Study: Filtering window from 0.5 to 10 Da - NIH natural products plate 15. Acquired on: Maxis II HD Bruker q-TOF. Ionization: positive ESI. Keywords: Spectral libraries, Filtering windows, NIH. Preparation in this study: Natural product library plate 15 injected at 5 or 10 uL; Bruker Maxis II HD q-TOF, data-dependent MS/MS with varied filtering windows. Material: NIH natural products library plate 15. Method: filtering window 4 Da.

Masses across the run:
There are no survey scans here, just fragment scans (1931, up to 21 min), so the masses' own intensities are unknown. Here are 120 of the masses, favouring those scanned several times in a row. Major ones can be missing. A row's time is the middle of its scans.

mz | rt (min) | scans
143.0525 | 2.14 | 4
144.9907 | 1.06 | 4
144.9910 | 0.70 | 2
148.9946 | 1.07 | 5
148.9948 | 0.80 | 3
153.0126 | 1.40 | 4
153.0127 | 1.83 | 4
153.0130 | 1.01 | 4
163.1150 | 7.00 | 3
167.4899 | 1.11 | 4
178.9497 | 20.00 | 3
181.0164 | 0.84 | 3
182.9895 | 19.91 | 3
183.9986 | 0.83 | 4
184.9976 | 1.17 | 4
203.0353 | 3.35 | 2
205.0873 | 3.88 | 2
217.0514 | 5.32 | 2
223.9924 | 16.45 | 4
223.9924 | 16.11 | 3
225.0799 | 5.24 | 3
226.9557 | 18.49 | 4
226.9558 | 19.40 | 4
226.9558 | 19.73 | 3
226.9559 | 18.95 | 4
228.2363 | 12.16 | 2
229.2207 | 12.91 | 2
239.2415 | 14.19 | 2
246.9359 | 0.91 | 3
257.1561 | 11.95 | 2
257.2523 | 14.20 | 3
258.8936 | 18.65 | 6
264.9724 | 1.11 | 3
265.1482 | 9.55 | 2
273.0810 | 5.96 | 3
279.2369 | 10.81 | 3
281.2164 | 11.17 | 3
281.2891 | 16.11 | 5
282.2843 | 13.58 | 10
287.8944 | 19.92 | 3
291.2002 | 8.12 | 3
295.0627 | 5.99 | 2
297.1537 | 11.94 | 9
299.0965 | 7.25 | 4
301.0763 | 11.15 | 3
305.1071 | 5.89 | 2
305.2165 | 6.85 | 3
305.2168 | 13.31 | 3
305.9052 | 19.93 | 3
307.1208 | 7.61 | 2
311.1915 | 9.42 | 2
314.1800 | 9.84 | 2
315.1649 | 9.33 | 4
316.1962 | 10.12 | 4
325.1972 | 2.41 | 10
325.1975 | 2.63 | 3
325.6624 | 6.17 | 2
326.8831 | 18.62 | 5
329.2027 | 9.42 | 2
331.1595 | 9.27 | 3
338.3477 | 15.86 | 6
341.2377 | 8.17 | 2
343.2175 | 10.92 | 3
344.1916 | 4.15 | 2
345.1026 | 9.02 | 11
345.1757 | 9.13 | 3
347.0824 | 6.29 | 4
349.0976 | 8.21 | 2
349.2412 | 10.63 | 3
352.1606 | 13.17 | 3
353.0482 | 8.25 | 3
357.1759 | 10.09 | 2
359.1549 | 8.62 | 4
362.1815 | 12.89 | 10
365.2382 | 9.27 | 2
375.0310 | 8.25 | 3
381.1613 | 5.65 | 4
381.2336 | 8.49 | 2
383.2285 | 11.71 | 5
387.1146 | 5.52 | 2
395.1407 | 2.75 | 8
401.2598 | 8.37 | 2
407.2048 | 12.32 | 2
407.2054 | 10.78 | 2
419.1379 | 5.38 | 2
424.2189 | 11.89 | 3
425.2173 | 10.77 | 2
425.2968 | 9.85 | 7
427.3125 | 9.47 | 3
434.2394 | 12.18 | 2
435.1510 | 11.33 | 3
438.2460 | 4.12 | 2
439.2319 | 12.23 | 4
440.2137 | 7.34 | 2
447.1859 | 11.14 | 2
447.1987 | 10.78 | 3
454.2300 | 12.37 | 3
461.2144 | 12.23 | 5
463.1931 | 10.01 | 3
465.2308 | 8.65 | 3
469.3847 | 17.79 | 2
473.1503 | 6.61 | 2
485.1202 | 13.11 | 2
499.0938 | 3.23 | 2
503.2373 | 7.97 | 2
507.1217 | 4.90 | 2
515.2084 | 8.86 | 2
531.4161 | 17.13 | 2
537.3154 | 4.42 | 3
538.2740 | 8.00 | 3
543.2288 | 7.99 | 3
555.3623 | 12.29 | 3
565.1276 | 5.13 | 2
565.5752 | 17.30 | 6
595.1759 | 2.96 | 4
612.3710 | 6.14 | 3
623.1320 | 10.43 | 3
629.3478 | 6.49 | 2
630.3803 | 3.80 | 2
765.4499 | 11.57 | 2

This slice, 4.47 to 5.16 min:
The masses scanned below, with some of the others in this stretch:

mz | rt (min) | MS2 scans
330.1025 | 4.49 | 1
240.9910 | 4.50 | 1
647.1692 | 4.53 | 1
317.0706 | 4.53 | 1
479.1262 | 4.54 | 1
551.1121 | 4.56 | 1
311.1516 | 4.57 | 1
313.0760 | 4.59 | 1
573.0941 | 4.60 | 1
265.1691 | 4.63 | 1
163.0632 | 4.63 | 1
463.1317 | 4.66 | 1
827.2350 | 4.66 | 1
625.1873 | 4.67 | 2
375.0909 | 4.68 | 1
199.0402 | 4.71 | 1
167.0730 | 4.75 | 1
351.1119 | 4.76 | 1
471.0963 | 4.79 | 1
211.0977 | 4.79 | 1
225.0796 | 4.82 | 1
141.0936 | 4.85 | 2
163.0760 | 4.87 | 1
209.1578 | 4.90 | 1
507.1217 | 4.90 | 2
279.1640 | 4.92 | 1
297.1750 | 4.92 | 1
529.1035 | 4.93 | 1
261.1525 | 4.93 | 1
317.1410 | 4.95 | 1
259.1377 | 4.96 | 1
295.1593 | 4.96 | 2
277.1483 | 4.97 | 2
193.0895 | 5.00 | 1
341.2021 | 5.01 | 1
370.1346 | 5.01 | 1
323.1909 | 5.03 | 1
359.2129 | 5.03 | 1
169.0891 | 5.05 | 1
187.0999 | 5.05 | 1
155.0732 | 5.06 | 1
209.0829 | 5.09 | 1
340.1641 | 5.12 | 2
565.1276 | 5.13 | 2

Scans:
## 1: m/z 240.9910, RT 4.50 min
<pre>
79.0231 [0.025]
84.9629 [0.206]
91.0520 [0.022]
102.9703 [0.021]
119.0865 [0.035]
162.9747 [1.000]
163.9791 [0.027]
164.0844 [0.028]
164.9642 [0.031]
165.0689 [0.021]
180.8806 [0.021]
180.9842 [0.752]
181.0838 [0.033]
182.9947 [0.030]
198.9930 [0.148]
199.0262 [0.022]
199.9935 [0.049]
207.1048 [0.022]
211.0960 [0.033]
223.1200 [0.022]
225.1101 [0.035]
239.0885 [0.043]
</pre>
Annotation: Reads as inorganic or metal-containing ion.

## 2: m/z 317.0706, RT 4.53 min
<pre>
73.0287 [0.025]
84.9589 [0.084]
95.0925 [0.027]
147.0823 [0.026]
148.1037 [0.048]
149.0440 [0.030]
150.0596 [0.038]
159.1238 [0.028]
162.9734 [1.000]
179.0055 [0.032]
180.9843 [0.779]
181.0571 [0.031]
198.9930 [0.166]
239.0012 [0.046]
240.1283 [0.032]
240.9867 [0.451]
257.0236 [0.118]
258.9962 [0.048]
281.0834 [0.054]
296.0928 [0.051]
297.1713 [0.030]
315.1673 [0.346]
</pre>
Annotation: Reads as inorganic or metal-containing ion.

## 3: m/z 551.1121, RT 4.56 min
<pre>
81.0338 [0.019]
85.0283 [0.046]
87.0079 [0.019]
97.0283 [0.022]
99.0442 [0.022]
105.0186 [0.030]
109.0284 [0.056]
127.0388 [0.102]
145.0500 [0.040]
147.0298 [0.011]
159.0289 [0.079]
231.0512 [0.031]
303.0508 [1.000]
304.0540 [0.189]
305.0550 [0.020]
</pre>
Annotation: Ranked ion formulas (unconfirmed): C21H29O13P2+ 0.40. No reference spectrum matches.

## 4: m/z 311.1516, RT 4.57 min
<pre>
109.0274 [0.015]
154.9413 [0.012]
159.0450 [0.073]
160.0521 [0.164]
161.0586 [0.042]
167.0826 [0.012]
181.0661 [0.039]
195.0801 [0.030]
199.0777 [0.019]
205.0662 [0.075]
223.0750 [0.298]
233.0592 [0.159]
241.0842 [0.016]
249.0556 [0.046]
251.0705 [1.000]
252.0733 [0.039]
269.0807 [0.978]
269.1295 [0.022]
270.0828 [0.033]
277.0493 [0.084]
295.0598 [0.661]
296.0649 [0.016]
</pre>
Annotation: Reads as metal adduct ion.

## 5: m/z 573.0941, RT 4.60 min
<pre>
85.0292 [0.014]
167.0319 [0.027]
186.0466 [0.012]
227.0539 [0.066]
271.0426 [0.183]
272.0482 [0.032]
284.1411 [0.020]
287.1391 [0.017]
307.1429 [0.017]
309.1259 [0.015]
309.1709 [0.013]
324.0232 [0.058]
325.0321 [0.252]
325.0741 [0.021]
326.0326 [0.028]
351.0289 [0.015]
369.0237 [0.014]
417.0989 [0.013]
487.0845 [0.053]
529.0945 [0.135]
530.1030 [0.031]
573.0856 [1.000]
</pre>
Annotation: Quercetin 3-O-malonylglucoside, O=C(O)CC(=O)OCC1OC(Oc2c(-c3ccc(O)c(O)c3)oc3cc(O)cc(O)c3c2=O)C(O)C(O)C1O or a close isomer (C24H22O15, [M+Na]+). Class: Flavonoids.
Ranked candidates for C24H22O15 [M+Na]+: Quercetin 3-O-malonylglucoside, O=C(O)CC(=O)OCC1OC(Oc2c(-c3ccc(O)c(O)c3)oc3cc(O)cc(O)c3c2=O)C(O)C(O)C1O: 0.35; O=C(O)CC(=O)OC1C(O)C(CO)OC(Oc2c(-c3ccc(O)c(O)c3)oc3cc(O)cc(O)c3c2=O)C1O: 0.07; none of these: 0.58
Assigned peaks: 85.0292: C4H5O2+; 167.0319: C6H8NaO4+; 271.0426: C9H12NaO8+; 325.0321: C15H10NaO7+; 487.0845: C21H20NaO12+ (loss of C3H2O3); 529.0945: C23H22NaO13+ (loss of CO2); 573.0856: C24H22NaO15+ (precursor)

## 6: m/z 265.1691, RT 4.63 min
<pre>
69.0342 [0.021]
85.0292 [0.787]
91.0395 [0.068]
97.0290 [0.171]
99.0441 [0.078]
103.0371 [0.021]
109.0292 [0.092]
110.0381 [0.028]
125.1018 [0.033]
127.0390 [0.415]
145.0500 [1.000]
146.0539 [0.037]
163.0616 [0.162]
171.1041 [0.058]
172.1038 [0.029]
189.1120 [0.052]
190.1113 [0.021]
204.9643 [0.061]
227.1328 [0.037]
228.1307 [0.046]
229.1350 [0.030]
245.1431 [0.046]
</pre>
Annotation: No confident formula. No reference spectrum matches.

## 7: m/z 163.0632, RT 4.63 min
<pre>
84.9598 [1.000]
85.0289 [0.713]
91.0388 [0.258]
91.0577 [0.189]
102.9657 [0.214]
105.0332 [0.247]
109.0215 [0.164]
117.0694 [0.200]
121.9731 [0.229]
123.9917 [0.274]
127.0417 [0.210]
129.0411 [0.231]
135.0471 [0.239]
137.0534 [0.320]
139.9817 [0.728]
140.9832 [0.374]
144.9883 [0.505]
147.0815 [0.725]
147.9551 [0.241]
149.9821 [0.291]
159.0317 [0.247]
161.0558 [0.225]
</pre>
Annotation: Losses from the precursor: 2 H2O to 127.0417. No confident formula. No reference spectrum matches.

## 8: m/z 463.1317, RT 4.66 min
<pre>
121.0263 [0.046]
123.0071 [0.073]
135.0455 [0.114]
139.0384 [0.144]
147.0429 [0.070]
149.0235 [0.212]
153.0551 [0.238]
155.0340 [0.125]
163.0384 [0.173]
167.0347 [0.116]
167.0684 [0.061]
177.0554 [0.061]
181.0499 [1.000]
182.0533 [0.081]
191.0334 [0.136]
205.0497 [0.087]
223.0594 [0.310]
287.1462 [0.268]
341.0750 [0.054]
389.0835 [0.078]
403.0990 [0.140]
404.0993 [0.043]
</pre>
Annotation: Ranked ion formulas (unconfirmed): C20H23N4O7S+ 0.16. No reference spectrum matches.

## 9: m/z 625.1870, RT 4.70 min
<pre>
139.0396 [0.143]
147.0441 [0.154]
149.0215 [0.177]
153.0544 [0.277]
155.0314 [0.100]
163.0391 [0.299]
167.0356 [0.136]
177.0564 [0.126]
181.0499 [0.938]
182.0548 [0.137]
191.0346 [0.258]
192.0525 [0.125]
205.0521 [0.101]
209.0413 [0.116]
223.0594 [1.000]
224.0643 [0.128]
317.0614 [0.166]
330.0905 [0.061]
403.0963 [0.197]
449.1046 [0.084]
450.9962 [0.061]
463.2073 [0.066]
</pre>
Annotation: Ranked ion formulas (unconfirmed): C22H33N4O17+ 0.10. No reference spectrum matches.

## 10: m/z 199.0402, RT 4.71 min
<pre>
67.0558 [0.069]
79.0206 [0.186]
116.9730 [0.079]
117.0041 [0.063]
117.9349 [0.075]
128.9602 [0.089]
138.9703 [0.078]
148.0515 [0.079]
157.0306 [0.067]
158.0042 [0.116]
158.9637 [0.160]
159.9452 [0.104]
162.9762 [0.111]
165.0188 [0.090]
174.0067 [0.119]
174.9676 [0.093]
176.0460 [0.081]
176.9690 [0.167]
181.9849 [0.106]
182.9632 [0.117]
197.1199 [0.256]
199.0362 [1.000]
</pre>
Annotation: No confident formula. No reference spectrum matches.

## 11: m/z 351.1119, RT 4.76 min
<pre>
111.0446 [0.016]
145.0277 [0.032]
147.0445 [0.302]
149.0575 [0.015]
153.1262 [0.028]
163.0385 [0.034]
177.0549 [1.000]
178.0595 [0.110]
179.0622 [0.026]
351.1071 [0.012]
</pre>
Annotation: Ion formula probably C17H19O8+. This scan alone may not settle the call.
Ranked candidates: 3-O-Feruloylquinic acid, COc1cc(C=CC(=O)OC2CC(O)(C(=O)O)CC(O)C2O)ccc1O as [M+H-H2O]+: 0.15; COc1cc(C=CC(=O)OC2CC(C(=O)O)=CC(O)C2O)ccc1O as [M+H]+: 0.03; 3-Feruloyl-1,5-quinolactone, COc1cc(C=CC(=O)OC2CC3(O)CC(OC3=O)C2O)ccc1O as [M+H]+: 0.03; none of these: 0.79
Assigned peaks: 147.0445: C9H7O2+; 177.0549: C10H9O3+ (loss of C7H10O5); 351.1071: C17H19O8+ (precursor)

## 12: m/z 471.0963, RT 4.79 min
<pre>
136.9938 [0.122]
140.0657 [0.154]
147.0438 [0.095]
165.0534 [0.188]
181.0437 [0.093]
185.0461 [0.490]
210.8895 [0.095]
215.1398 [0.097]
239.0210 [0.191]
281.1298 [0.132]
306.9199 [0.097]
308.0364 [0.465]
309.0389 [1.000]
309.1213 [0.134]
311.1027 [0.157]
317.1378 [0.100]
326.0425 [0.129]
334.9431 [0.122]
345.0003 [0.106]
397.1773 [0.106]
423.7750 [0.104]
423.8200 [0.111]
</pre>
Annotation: Ion formula probably C21H20NaO11+. This scan alone may not settle the call.
Assigned peaks: 147.0438: C9H7O2+; 165.0534: C7H10NaO3+; 185.0461: C8H9O5+; 239.0210: C10H7O7+

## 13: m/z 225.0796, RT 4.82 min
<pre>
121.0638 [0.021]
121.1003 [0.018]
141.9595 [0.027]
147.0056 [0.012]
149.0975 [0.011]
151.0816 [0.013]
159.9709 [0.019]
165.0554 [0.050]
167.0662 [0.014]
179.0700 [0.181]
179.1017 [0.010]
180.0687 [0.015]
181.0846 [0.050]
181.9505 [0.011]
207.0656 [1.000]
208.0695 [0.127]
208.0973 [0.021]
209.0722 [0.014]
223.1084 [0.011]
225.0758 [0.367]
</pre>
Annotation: Ranked ion formulas (unconfirmed): C12H9N4O+ 0.10. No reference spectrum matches.

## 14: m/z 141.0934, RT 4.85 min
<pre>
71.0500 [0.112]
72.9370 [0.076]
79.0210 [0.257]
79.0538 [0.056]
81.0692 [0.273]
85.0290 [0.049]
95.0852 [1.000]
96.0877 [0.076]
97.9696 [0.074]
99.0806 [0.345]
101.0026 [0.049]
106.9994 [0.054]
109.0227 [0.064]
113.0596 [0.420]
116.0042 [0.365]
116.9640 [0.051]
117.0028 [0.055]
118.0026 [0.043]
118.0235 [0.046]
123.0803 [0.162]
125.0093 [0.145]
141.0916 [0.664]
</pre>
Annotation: Likely formula C8H12O2 ([M+H]+, ion C8H13O2+).
Assigned peaks: 71.0500: C4H7O+ (loss of C4H6O); 79.0538: C6H7+ (loss of C2H6O2); 81.0692: C6H9+ (loss of C2H4O2); 85.0290: C4H5O2+ (loss of C4H8); 95.0852: C7H11+ (loss of CH2O2); 99.0806: C6H11O+ (loss of C2H2O); 113.0596: C6H9O2+ (loss of C2H4); 123.0803: C8H11O+ (loss of H2O); 141.0916: C8H13O2+ (precursor)

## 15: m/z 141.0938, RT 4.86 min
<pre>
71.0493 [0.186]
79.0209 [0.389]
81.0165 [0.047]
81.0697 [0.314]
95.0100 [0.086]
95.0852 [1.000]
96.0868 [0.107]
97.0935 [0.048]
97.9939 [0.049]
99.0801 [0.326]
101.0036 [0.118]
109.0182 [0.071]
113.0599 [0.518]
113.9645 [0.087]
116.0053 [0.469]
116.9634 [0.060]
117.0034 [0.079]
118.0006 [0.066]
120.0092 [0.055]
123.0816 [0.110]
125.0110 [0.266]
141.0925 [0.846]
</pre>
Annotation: Losses from the precursor: H2O to 123.0816. Low-mass fragments fit 123.0816 C8H11O+. No confident formula. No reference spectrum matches.

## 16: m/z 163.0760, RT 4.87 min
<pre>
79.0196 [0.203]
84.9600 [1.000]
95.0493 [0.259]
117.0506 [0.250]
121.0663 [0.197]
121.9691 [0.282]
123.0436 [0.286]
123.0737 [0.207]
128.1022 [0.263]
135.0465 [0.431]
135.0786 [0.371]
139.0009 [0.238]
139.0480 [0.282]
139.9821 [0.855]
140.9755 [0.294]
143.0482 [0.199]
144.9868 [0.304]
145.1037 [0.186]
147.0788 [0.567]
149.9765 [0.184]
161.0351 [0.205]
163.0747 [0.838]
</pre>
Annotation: Comes out with scan 14, and the two masses fit one molecule, C8H12O2, as [M+H]+ there and [M+Na]+ here. Going by this scan only: Ion formula probably C10H11O2+.

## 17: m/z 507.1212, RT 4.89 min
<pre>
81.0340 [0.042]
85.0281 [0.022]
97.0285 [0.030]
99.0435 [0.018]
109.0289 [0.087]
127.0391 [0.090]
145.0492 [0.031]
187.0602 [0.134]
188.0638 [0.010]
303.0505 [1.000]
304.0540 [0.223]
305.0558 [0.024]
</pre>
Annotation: [M+H]+ of C23H22O13; probably Quercetin-3-O-glucosyl-6''-acetate, CC(=O)OCC1OC(Oc2c(-c3ccc(O)c(O)c3)oc3cc(O)cc(O)c3c2=O)C(O)C(O)C1O or a near isomer. Class: Flavonoids.
Assigned peaks: 81.0340: C5H5O+; 109.0289: C6H5O2+; 127.0391: C6H7O3+; 187.0602: C8H11O5+; 303.0505: C15H11O7+

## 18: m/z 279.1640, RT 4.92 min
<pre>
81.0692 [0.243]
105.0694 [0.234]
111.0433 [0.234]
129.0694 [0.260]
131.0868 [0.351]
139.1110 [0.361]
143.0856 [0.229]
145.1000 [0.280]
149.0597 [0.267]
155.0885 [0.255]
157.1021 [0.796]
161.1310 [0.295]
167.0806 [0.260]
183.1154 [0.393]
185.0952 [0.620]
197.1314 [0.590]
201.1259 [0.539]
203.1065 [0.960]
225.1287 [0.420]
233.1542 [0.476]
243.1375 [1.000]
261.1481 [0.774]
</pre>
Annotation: Low-mass fragments fit 157.1021 C12H13+, 143.0856 C11H11+, 131.0868 C10H11+. No confident formula. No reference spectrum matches.

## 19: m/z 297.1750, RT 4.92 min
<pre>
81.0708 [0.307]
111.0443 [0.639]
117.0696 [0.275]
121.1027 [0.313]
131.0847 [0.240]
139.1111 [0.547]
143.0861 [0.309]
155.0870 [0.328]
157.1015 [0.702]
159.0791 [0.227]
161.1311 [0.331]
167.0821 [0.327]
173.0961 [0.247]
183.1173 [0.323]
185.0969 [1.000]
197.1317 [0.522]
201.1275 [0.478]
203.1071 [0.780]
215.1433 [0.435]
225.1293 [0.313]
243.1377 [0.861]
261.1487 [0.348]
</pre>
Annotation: Low-mass fragments fit 121.1027 C9H13+, 81.0708 C6H9+. No confident formula. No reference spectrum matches.

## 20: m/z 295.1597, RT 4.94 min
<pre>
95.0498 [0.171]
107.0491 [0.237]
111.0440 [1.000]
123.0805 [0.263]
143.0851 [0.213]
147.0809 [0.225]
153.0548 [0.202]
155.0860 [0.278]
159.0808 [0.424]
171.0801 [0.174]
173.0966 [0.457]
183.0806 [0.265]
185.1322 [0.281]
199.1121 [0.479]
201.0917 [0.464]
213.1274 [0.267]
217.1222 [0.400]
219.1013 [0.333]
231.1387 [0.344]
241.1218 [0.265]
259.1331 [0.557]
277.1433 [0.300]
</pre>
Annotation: Reads as calcium adduct ion (CaC15H27O3+).

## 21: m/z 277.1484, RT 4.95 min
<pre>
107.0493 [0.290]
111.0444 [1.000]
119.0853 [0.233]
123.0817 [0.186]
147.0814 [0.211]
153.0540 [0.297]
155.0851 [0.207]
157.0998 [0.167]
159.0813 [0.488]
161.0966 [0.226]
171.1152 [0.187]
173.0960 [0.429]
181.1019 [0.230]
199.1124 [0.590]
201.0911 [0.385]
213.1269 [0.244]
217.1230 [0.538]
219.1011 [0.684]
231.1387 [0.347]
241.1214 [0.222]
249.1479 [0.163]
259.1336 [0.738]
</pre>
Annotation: Reads as calcium adduct ion (CaC15H25O2+).

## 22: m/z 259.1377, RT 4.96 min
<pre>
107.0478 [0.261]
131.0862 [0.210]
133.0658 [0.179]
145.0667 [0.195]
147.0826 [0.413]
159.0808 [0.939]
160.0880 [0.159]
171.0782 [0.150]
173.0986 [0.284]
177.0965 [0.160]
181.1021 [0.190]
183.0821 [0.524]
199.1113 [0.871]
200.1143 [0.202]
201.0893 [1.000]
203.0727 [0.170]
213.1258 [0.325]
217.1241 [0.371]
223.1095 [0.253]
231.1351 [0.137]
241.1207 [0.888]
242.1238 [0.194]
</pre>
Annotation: Losses from the precursor: C4H8 to 203.0727. No confident formula. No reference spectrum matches.

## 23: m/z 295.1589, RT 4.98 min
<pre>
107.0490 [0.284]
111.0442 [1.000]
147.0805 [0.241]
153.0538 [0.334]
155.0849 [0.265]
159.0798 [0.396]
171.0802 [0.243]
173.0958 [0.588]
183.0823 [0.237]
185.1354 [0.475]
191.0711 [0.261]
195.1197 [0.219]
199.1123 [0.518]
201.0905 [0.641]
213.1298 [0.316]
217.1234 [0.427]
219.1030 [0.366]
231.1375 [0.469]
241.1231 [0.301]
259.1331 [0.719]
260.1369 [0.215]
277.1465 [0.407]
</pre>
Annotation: Reads as calcium adduct ion (CaC15H27O3+).

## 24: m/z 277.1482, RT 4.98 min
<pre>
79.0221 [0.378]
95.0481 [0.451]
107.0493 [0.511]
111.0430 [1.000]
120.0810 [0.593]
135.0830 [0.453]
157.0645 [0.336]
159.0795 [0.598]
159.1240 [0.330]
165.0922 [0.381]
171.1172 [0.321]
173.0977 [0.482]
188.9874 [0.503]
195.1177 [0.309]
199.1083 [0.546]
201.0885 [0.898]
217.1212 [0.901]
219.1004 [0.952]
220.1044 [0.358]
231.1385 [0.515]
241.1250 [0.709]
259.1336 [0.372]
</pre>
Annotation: Losses from the precursor: 2 H2O to 241.1250. Low-mass fragments fit 171.1172 C13H15+, 120.0810 C8H10N+. Possible markers: 120.0810 (phenylalanine immonium). No confident formula. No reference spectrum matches.

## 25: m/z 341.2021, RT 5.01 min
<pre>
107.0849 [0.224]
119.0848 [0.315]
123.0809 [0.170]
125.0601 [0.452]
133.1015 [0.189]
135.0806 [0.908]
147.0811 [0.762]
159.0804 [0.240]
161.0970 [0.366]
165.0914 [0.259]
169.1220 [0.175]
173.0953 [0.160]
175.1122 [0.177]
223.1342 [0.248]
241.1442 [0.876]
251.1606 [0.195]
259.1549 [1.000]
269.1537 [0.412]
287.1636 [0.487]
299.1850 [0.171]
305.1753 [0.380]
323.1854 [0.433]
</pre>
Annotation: Low-mass fragments fit 133.1015 C10H13+. No confident formula. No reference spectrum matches.

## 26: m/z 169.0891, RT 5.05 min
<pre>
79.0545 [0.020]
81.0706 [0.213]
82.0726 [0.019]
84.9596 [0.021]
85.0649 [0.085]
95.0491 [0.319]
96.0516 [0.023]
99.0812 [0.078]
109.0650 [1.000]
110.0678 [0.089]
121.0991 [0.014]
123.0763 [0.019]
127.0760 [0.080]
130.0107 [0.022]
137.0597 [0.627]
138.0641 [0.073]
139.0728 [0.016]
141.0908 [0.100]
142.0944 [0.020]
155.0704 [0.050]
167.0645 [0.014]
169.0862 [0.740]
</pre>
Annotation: Likely formula C9H12O3 ([M+H]+, ion C9H13O3+).
Assigned peaks: 81.0706: C6H9+ (loss of C3H4O3); 85.0649: C5H9O+ (loss of C4H4O2); 95.0491: C6H7O+ (loss of C3H6O2); 99.0812: C6H11O+ (loss of C3H2O2); 109.0650: C7H9O+ (loss of C2H4O2); 127.0760: C7H11O2+ (loss of C2H2O); 137.0597: C8H9O2+ (loss of CH4O); 141.0908: C8H13O2+ (loss of CO); 155.0704: C8H11O3+ (loss of CH2); 169.0862: C9H13O3+ (precursor)

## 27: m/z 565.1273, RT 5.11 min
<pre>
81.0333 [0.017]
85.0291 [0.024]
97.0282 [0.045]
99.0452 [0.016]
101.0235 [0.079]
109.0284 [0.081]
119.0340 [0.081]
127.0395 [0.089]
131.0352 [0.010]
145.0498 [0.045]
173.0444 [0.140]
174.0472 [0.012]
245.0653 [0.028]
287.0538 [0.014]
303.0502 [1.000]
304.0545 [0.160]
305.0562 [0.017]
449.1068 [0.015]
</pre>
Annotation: Ranked ion formulas (unconfirmed): C22H31O13P2+ 0.54. Top candidate: [M+H]+ of C22H30O13P2. Under C22H31O13P2+: peaks explained: 173.0444 C7H9O5+, 145.0498 C6H9O4+, 127.0395 C6H7O3+, 119.0340 C4H7O4+, 109.0284 C6H5O2+, 101.0235 C4H5O3+, 97.0282 C5H5O2+. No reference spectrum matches.

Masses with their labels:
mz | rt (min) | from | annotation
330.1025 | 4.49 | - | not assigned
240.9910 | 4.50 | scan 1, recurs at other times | probably an inorganic or metal-containing ion (perhaps background, or a peak's tail)
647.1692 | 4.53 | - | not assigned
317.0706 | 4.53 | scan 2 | probably an inorganic or metal-containing ion
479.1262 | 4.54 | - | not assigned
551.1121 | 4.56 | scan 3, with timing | probably [M+H]+ of the molecule that gives 573.0941 (Quercetin 3-O-malonylglucoside or an isomer)
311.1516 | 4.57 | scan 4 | probably a metal adduct ion
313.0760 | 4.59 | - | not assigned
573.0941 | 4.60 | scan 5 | Quercetin 3-O-malonylglucoside or an isomer, C24H22O15 [M+Na]+
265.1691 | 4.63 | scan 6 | not assigned
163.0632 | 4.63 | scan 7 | not assigned
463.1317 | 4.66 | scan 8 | not assigned
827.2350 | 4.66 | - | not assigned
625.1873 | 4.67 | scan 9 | not assigned
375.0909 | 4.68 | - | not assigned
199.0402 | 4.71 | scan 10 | not assigned
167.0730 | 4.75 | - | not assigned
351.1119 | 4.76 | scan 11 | tentatively C17H19O8+
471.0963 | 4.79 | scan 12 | tentatively C21H20NaO11+
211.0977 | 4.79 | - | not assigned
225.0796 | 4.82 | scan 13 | not assigned
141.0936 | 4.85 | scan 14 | probably C8H12O2 [M+H]+
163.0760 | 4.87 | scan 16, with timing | tentatively C10H11O2+, though it may just be [M+Na]+ of the molecule that gives 141.0936 (C8H12O2)
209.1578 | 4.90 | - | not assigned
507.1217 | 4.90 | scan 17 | likely Quercetin-3-O-glucosyl-6''-acetate or an isomer, C23H22O13 [M+H]+
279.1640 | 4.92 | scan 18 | not assigned
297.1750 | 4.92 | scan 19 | not assigned
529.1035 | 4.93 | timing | probably [M+Na]+ of the molecule that gives 507.1217 (likely Quercetin-3-O-glucosyl-6''-acetate or an isomer)
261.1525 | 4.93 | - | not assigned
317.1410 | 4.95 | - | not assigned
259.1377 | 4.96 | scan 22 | not assigned
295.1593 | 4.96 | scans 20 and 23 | probably a calcium adduct ion
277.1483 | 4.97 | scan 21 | probably a calcium adduct ion
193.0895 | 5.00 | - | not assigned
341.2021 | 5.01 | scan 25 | not assigned
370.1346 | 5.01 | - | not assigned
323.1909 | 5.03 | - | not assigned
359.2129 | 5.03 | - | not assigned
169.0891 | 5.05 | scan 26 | probably C9H12O3 [M+H]+
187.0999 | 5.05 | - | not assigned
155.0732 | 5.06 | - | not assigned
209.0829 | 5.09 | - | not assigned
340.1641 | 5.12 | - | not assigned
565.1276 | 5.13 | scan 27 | not assigned

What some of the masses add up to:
- At 4.60 min, 2 masses probably come from one molecule, Quercetin 3-O-malonylglucoside or an isomer (C24H22O15): 573.0941 [M+Na]+ and 551.1121 [M+H]+.
- At 4.90 min, 2 masses probably come from one molecule, likely Quercetin-3-O-glucosyl-6''-acetate or an isomer (C23H22O13): 507.1217 [M+H]+ and 529.1035 [M+Na]+.